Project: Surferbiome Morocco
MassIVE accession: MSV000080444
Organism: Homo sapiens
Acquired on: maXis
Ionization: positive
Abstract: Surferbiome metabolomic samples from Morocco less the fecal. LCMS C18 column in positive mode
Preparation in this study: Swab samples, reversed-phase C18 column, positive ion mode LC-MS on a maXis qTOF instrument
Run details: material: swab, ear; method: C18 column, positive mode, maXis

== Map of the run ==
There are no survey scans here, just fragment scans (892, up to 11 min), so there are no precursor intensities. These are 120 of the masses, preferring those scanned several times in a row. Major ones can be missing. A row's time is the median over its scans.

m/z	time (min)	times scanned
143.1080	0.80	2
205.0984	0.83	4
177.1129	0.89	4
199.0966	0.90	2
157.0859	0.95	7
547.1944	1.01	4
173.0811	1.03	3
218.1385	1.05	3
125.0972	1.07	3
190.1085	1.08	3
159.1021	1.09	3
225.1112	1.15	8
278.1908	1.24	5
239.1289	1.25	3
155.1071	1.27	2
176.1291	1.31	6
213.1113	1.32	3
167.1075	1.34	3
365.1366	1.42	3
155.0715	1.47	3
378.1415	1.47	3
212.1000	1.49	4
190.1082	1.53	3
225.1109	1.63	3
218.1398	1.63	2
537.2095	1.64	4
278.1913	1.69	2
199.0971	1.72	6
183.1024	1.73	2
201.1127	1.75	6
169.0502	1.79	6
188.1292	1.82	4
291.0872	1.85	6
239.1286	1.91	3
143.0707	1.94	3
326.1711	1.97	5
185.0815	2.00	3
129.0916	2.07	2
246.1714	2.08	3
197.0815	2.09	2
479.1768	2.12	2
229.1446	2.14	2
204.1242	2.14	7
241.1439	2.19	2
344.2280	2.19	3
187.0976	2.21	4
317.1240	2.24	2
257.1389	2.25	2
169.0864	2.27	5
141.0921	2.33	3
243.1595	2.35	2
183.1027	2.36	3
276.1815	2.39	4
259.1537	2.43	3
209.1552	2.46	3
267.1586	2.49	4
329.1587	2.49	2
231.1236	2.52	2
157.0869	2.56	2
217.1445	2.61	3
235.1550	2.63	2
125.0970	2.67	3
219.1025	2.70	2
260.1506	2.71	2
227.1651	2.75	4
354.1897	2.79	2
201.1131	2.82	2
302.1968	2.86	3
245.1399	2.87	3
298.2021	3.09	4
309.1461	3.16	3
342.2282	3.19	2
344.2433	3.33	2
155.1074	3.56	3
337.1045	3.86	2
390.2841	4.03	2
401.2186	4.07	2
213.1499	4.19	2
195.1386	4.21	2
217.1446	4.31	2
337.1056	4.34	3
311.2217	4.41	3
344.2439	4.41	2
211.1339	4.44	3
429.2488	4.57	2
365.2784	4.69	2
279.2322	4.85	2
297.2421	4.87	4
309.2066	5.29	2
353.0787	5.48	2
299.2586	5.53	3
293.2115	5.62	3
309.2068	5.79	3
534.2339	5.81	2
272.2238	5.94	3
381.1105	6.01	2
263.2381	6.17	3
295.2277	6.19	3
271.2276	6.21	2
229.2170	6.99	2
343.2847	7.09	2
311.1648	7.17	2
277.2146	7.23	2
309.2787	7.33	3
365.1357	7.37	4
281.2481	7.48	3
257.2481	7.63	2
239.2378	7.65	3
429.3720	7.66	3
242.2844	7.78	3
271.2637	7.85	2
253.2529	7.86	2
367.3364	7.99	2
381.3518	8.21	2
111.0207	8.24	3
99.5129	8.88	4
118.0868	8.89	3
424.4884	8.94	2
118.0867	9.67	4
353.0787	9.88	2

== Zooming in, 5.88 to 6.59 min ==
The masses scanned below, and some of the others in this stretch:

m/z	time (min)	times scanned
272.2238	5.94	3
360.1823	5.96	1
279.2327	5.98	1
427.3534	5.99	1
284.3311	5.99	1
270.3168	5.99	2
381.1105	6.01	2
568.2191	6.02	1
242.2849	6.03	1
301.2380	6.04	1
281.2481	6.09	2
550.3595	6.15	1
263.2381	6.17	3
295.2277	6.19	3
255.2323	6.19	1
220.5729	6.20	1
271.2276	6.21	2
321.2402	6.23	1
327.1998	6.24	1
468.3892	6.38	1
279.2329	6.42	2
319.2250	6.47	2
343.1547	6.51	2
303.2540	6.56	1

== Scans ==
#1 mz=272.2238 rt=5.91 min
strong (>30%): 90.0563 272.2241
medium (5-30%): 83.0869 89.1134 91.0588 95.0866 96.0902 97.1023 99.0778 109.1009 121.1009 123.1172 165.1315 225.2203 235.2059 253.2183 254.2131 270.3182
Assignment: Likely formula C15H29NO3 ([M+H]+, ion C15H30NO3+). Likely class: Carboxylic acids and derivatives.
Annotated peaks:
  272.2241 C15H30NO3+ (precursor)
  254.2131 C15H28NO2+ loss of H2O
  123.1172 C9H15+
  121.1009 C9H13+
  109.1009 C8H13+
  97.1023 C7H13+
  95.0866 C7H11+
  90.0563 C3H8NO2+
  83.0869 C6H11+

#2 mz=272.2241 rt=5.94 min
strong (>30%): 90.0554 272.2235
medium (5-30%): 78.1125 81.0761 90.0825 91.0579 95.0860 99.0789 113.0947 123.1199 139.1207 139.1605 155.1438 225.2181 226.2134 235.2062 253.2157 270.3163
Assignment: Likely formula C15H29NO3 ([M+H]+, ion C15H30NO3+). Likely class: Carboxylic acids and derivatives.
Ranked candidates for C15H29NO3 [M+H]+:
  2-(dodecanoylamino)propanoic acid, CCCCCCCCCCCC(=O)NC(C)C(=O)O: 31%
  N-Dodecanoyl-N-methylglycine, CCCCCCCCCCCC(=O)N(C)CC(=O)O: 4%
  none of these: 65%
Annotated peaks:
  272.2235 C15H30NO3+ (precursor)
  155.1438 C10H19O+
  95.0860 C7H11+
  90.0554 C3H8NO2+

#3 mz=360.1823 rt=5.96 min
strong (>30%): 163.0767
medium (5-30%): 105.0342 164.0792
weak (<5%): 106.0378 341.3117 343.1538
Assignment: [M+NH4]+ of C20H22O5; probably Di(propylene glycol) dibenzoate, CC(COCC(C)OC(=O)c1ccccc1)OC(=O)c1ccccc1 or a near isomer. Likely class: Benzene and substituted derivatives.
Ranked candidates for C20H22O5 [M+NH4]+:
  Di(propylene glycol) dibenzoate, CC(COCC(C)OC(=O)c1ccccc1)OC(=O)c1ccccc1: 31%
  2-(2-benzoyloxypropoxy)propyl benzoate, CC(COC(=O)c1ccccc1)OCC(C)OC(=O)c1ccccc1: 14%
  2-(1-benzoyloxypropan-2-yloxy)propyl benzoate, CC(COC(=O)c1ccccc1)OC(C)COC(=O)c1ccccc1: 6%
  3-(3-benzoyloxypropoxy)propyl benzoate, O=C(OCCCOCCCOC(=O)c1ccccc1)c1ccccc1: 4%
  none of these: 45%
Annotated peaks:
  343.1538 C20H23O5+ loss of NH3
  163.0767 C10H11O2+
  105.0342 C7H5O+

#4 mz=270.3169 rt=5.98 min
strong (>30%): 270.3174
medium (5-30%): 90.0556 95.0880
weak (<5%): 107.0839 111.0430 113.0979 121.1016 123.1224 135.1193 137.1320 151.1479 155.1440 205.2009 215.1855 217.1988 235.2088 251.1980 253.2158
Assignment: Not annotated.

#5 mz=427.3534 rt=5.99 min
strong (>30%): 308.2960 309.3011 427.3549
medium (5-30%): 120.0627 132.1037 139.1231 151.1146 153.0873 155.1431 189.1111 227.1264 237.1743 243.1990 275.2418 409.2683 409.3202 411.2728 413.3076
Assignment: Ion formula probably C24H47N2O4+.
Ranked candidates for C24H46N2O4 [M+H]+:
  CCCCCCCCC=CCCCCCCCC(=O)NCCN(CCO)CC(=O)O: 45%
  none of these: 55%
Annotated peaks:
  427.3549 C24H47N2O4+ (precursor)
  308.2960 C20H38NO+
  243.1990 C14H27O3+
  155.1431 C10H19O+
  153.0873 C4H13N2O4+
  151.1146 C10H15O+
  139.1231 C8H15N2+
  132.1037 C6H14NO2+

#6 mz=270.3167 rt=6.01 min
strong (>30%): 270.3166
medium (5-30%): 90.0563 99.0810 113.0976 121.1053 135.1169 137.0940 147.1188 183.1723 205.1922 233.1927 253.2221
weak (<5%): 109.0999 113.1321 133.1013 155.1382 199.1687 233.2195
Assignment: Fragments with one fitting formula: 113.1321 C8H17+.

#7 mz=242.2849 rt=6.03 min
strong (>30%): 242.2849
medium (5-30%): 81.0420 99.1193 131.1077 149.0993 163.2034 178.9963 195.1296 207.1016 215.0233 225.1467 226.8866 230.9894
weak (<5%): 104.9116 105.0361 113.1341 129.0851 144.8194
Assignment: Ion formula probably C16H36N+.

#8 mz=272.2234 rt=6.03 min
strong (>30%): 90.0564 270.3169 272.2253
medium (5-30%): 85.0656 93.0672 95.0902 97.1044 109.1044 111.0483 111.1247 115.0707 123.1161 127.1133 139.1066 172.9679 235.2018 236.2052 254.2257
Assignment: Likely formula C15H29NO3 ([M+H]+, ion C15H30NO3+).

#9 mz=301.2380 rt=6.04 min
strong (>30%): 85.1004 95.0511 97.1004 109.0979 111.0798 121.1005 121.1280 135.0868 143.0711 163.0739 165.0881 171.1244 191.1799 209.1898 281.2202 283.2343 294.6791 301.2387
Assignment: Ion formula C17H33O4+; adduct and structure open. A better scan would help confirm this. Much of the strong signal is not assigned to this ion.

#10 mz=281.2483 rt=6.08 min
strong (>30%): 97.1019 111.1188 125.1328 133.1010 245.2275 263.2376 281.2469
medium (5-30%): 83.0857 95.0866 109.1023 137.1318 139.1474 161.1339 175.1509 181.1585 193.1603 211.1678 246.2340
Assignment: Ion formula C18H33O2+; adduct and structure open. Likely class: Fatty Acyls.
Annotated peaks:
  281.2469 C18H33O2+ (precursor)
  263.2376 C18H31O+ loss of H2O
  245.2275 C18H29+ loss of 2 H2O
  193.1603 C13H21O+ loss of C5H12O
  181.1585 C12H21O+
  133.1010 C10H13+
  125.1328 C9H17+
  111.1188 C8H15+
  109.1023 C8H13+
  97.1019 C7H13+
  95.0866 C7H11+
  83.0857 C6H11+

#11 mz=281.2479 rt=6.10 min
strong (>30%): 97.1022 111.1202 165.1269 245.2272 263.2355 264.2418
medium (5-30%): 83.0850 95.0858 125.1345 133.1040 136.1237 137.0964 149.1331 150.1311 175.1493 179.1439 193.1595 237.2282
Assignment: Ion formula C18H33O2+; adduct and structure open.

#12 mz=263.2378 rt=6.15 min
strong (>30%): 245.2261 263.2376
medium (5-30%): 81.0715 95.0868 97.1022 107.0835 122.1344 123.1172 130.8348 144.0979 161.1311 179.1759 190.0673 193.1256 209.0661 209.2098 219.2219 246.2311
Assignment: Ion formula probably C18H31O+.

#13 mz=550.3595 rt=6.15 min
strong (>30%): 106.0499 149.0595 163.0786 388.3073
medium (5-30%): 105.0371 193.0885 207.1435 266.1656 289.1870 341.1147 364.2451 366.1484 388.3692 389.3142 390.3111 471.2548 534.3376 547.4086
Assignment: Losses from the precursor: C6H10O5 to 388.3073. Fragments with one fitting formula: 106.0499 C3H8NO3+.

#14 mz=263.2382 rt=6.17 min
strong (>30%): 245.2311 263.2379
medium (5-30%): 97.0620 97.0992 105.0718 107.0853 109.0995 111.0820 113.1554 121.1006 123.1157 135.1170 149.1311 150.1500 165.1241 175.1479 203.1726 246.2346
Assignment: Ion formula C18H31O+; adduct and structure open.

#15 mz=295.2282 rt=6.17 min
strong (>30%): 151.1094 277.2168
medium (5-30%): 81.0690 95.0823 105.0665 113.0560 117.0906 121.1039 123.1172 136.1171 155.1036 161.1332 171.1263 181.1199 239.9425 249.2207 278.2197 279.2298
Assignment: Ion formula C18H31O3+; adduct and structure open.

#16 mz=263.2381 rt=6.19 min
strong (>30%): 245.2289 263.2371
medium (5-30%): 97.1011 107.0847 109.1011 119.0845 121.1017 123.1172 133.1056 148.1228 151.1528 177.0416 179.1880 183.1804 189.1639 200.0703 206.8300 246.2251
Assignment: Ion formula C18H31O+; adduct and structure open.

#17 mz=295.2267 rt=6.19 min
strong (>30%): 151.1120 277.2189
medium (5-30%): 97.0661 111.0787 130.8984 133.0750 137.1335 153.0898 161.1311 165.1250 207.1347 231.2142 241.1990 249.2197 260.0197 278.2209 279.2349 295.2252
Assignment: Ion formula probably C18H31O3+.
Annotated peaks:
  277.2189 C18H29O2+ loss of H2O
  241.1990 C18H25+ loss of 3 H2O
  231.2142 C17H27+ loss of CH2O2 + H2O
  151.1120 C10H15O+
  137.1335 C10H17+
  97.0661 C6H9O+

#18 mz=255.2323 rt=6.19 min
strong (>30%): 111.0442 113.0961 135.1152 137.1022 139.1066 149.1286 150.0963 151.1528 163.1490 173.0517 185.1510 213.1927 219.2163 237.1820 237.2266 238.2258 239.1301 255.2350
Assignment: Ion formula C16H31O2+; adduct and structure open. A better scan would help confirm this. Much of the strong signal is not assigned to this ion.

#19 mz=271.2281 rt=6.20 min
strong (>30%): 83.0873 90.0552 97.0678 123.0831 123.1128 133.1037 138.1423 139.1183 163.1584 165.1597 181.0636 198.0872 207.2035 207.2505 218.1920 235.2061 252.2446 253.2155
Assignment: Ion formula probably C16H31O3+. Much of the strong signal is not assigned to this ion.

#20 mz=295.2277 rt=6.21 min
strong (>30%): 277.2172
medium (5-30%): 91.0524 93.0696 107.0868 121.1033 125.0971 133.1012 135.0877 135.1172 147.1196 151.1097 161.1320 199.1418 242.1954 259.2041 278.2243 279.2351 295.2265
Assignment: Ion formula C18H31O3+; adduct and structure open.
Annotated peaks:
  295.2265 C18H31O3+ (precursor)
  277.2172 C18H29O2+ loss of H2O
  147.1196 C11H15+
  135.1172 C10H15+
  133.1012 C10H13+
  125.0971 C8H13O+
  121.1033 C9H13+
  107.0868 C8H11+
  93.0696 C7H9+

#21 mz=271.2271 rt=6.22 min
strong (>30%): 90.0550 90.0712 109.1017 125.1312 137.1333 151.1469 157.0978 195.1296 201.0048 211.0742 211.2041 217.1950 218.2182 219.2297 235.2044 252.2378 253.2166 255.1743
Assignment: Ion formula probably C16H31O3+.

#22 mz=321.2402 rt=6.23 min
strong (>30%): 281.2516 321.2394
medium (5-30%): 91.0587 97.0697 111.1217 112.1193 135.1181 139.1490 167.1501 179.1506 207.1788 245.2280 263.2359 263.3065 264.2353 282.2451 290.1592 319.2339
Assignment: Fragments with one fitting formula: 139.1490 C10H19+.

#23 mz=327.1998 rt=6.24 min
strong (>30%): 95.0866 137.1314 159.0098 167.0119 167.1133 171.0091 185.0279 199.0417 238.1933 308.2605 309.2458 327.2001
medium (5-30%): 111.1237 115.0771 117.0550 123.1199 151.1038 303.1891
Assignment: Fragments with one fitting formula: 117.0550 C5H9O3+, 95.0866 C7H11+.

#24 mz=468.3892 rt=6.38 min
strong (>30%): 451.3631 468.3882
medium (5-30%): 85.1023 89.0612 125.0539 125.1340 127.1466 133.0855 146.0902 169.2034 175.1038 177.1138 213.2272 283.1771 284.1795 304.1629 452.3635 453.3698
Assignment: Ion formula probably C24H54NO7+. A better scan would help confirm this.
Ranked candidates for C24H50O7 [M+NH4]+:
  Hexaethylene glycol monododecyl ether, CCCCCCCCCCCCOCCOCCOCCOCCOCCOCCO: 43%
  none of these: 57%
Annotated peaks:
  468.3882 C24H54NO7+ (precursor)
  451.3631 C24H51O7+ loss of NH3
  283.1771 C12H27O7+
  125.1340 C9H17+
  85.1023 C6H13+

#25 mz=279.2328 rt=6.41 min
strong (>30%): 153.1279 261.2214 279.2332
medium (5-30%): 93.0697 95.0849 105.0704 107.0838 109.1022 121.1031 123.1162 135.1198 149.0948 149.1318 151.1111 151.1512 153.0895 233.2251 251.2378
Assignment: Ion formula C18H31O2+; adduct and structure open.

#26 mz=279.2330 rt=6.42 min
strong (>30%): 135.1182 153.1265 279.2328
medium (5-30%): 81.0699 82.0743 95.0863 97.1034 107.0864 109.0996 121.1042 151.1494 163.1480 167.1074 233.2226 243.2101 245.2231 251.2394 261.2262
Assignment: Ion formula C18H31O2+; adduct and structure open.

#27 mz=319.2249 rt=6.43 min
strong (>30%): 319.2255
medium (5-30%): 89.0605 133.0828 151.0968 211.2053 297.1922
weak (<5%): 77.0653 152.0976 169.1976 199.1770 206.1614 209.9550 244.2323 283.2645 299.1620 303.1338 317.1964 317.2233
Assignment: Ion formula probably C18H32NaO3+. This ion alone may not settle the call.

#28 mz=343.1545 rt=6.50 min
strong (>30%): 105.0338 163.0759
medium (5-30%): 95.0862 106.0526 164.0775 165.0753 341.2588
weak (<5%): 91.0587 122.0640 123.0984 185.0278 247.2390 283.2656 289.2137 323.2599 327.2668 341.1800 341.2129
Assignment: [M+H]+ of C20H22O5; best candidate, uncertain: Di(propylene glycol) dibenzoate, CC(COCC(C)OC(=O)c1ccccc1)OC(=O)c1ccccc1. A better scan would help confirm this.
Ranked candidates for C20H22O5 [M+H]+:
  Di(propylene glycol) dibenzoate, CC(COCC(C)OC(=O)c1ccccc1)OC(=O)c1ccccc1: 50%
  2-(2-benzoyloxypropoxy)propyl benzoate, CC(COC(=O)c1ccccc1)OCC(C)OC(=O)c1ccccc1: 6%
  3-(3-benzoyloxypropoxy)propyl benzoate, O=C(OCCCOCCCOC(=O)c1ccccc1)c1ccccc1: 5%
  none of these: 39%
Annotated peaks:
  163.0759 C10H11O2+
  105.0338 C7H5O+
  95.0862 C7H11+

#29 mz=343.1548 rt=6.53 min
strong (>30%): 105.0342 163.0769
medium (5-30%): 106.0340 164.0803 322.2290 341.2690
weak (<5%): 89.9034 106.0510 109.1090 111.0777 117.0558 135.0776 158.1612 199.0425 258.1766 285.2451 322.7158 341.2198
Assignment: [M+H]+ of C20H22O5; best candidate, uncertain: Di(propylene glycol) dibenzoate, CC(COCC(C)OC(=O)c1ccccc1)OC(=O)c1ccccc1. A better scan would help confirm this.
Ranked candidates for C20H22O5 [M+H]+:
  Di(propylene glycol) dibenzoate, CC(COCC(C)OC(=O)c1ccccc1)OC(=O)c1ccccc1: 50%
  2-(2-benzoyloxypropoxy)propyl benzoate, CC(COC(=O)c1ccccc1)OCC(C)OC(=O)c1ccccc1: 6%
  3-(3-benzoyloxypropoxy)propyl benzoate, O=C(OCCCOCCCOC(=O)c1ccccc1)c1ccccc1: 5%
  none of these: 39%
Annotated peaks:
  163.0769 C10H11O2+
  117.0558 C5H9O3+
  105.0342 C7H5O+

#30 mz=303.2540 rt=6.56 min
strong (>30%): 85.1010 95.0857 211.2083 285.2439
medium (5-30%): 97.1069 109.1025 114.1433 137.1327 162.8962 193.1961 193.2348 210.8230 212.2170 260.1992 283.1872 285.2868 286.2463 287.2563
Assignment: Likely the lipid MG 14:0 (C17H34O4, [M+H]+).
Annotated peaks:
  285.2439 C17H33O3+ loss of H2O
  211.2083 C14H27O+ loss of C3H8O3
  193.1961 C14H25+
  137.1327 C10H17+
  109.1025 C8H13+
  95.0857 C7H11+
  85.1010 C6H13+

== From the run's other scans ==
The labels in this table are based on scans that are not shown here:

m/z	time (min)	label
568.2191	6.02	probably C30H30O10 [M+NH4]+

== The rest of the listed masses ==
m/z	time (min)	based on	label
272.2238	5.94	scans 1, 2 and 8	probably C15H29NO3 [M+H]+
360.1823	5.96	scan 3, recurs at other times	likely Di(propylene glycol) dibenzoate or an isomer, C20H22O5 [M+NH4]+, usually a lab contaminant (perhaps background, or a peak's tail)
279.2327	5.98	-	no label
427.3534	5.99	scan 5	tentatively C24H47N2O4+
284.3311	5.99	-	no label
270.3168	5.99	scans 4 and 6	no label
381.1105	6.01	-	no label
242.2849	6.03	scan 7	tentatively C16H36N+
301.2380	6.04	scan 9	probably C17H33O4+ (the spectrum may be mixed)
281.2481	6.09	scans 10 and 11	C18H33O2+
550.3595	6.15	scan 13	no label
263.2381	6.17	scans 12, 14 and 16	tentatively C18H31O+
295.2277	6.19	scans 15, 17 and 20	probably C18H31O3+
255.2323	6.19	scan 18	probably C16H31O2+ (the spectrum may be mixed)
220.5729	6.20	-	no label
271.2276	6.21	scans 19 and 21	tentatively C16H31O3+ (the spectrum may be mixed)
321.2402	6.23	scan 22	no label
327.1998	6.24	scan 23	no label
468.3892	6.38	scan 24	tentatively C24H54NO7+
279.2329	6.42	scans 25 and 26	probably C18H31O2+
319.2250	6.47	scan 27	tentatively C18H32NaO3+
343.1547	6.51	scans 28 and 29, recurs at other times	tentatively Di(propylene glycol) dibenzoate, C20H22O5 [M+H]+, usually a lab contaminant (perhaps background, or a peak's tail)
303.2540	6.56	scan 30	likely MG 14:0, C17H34O4 [M+H]+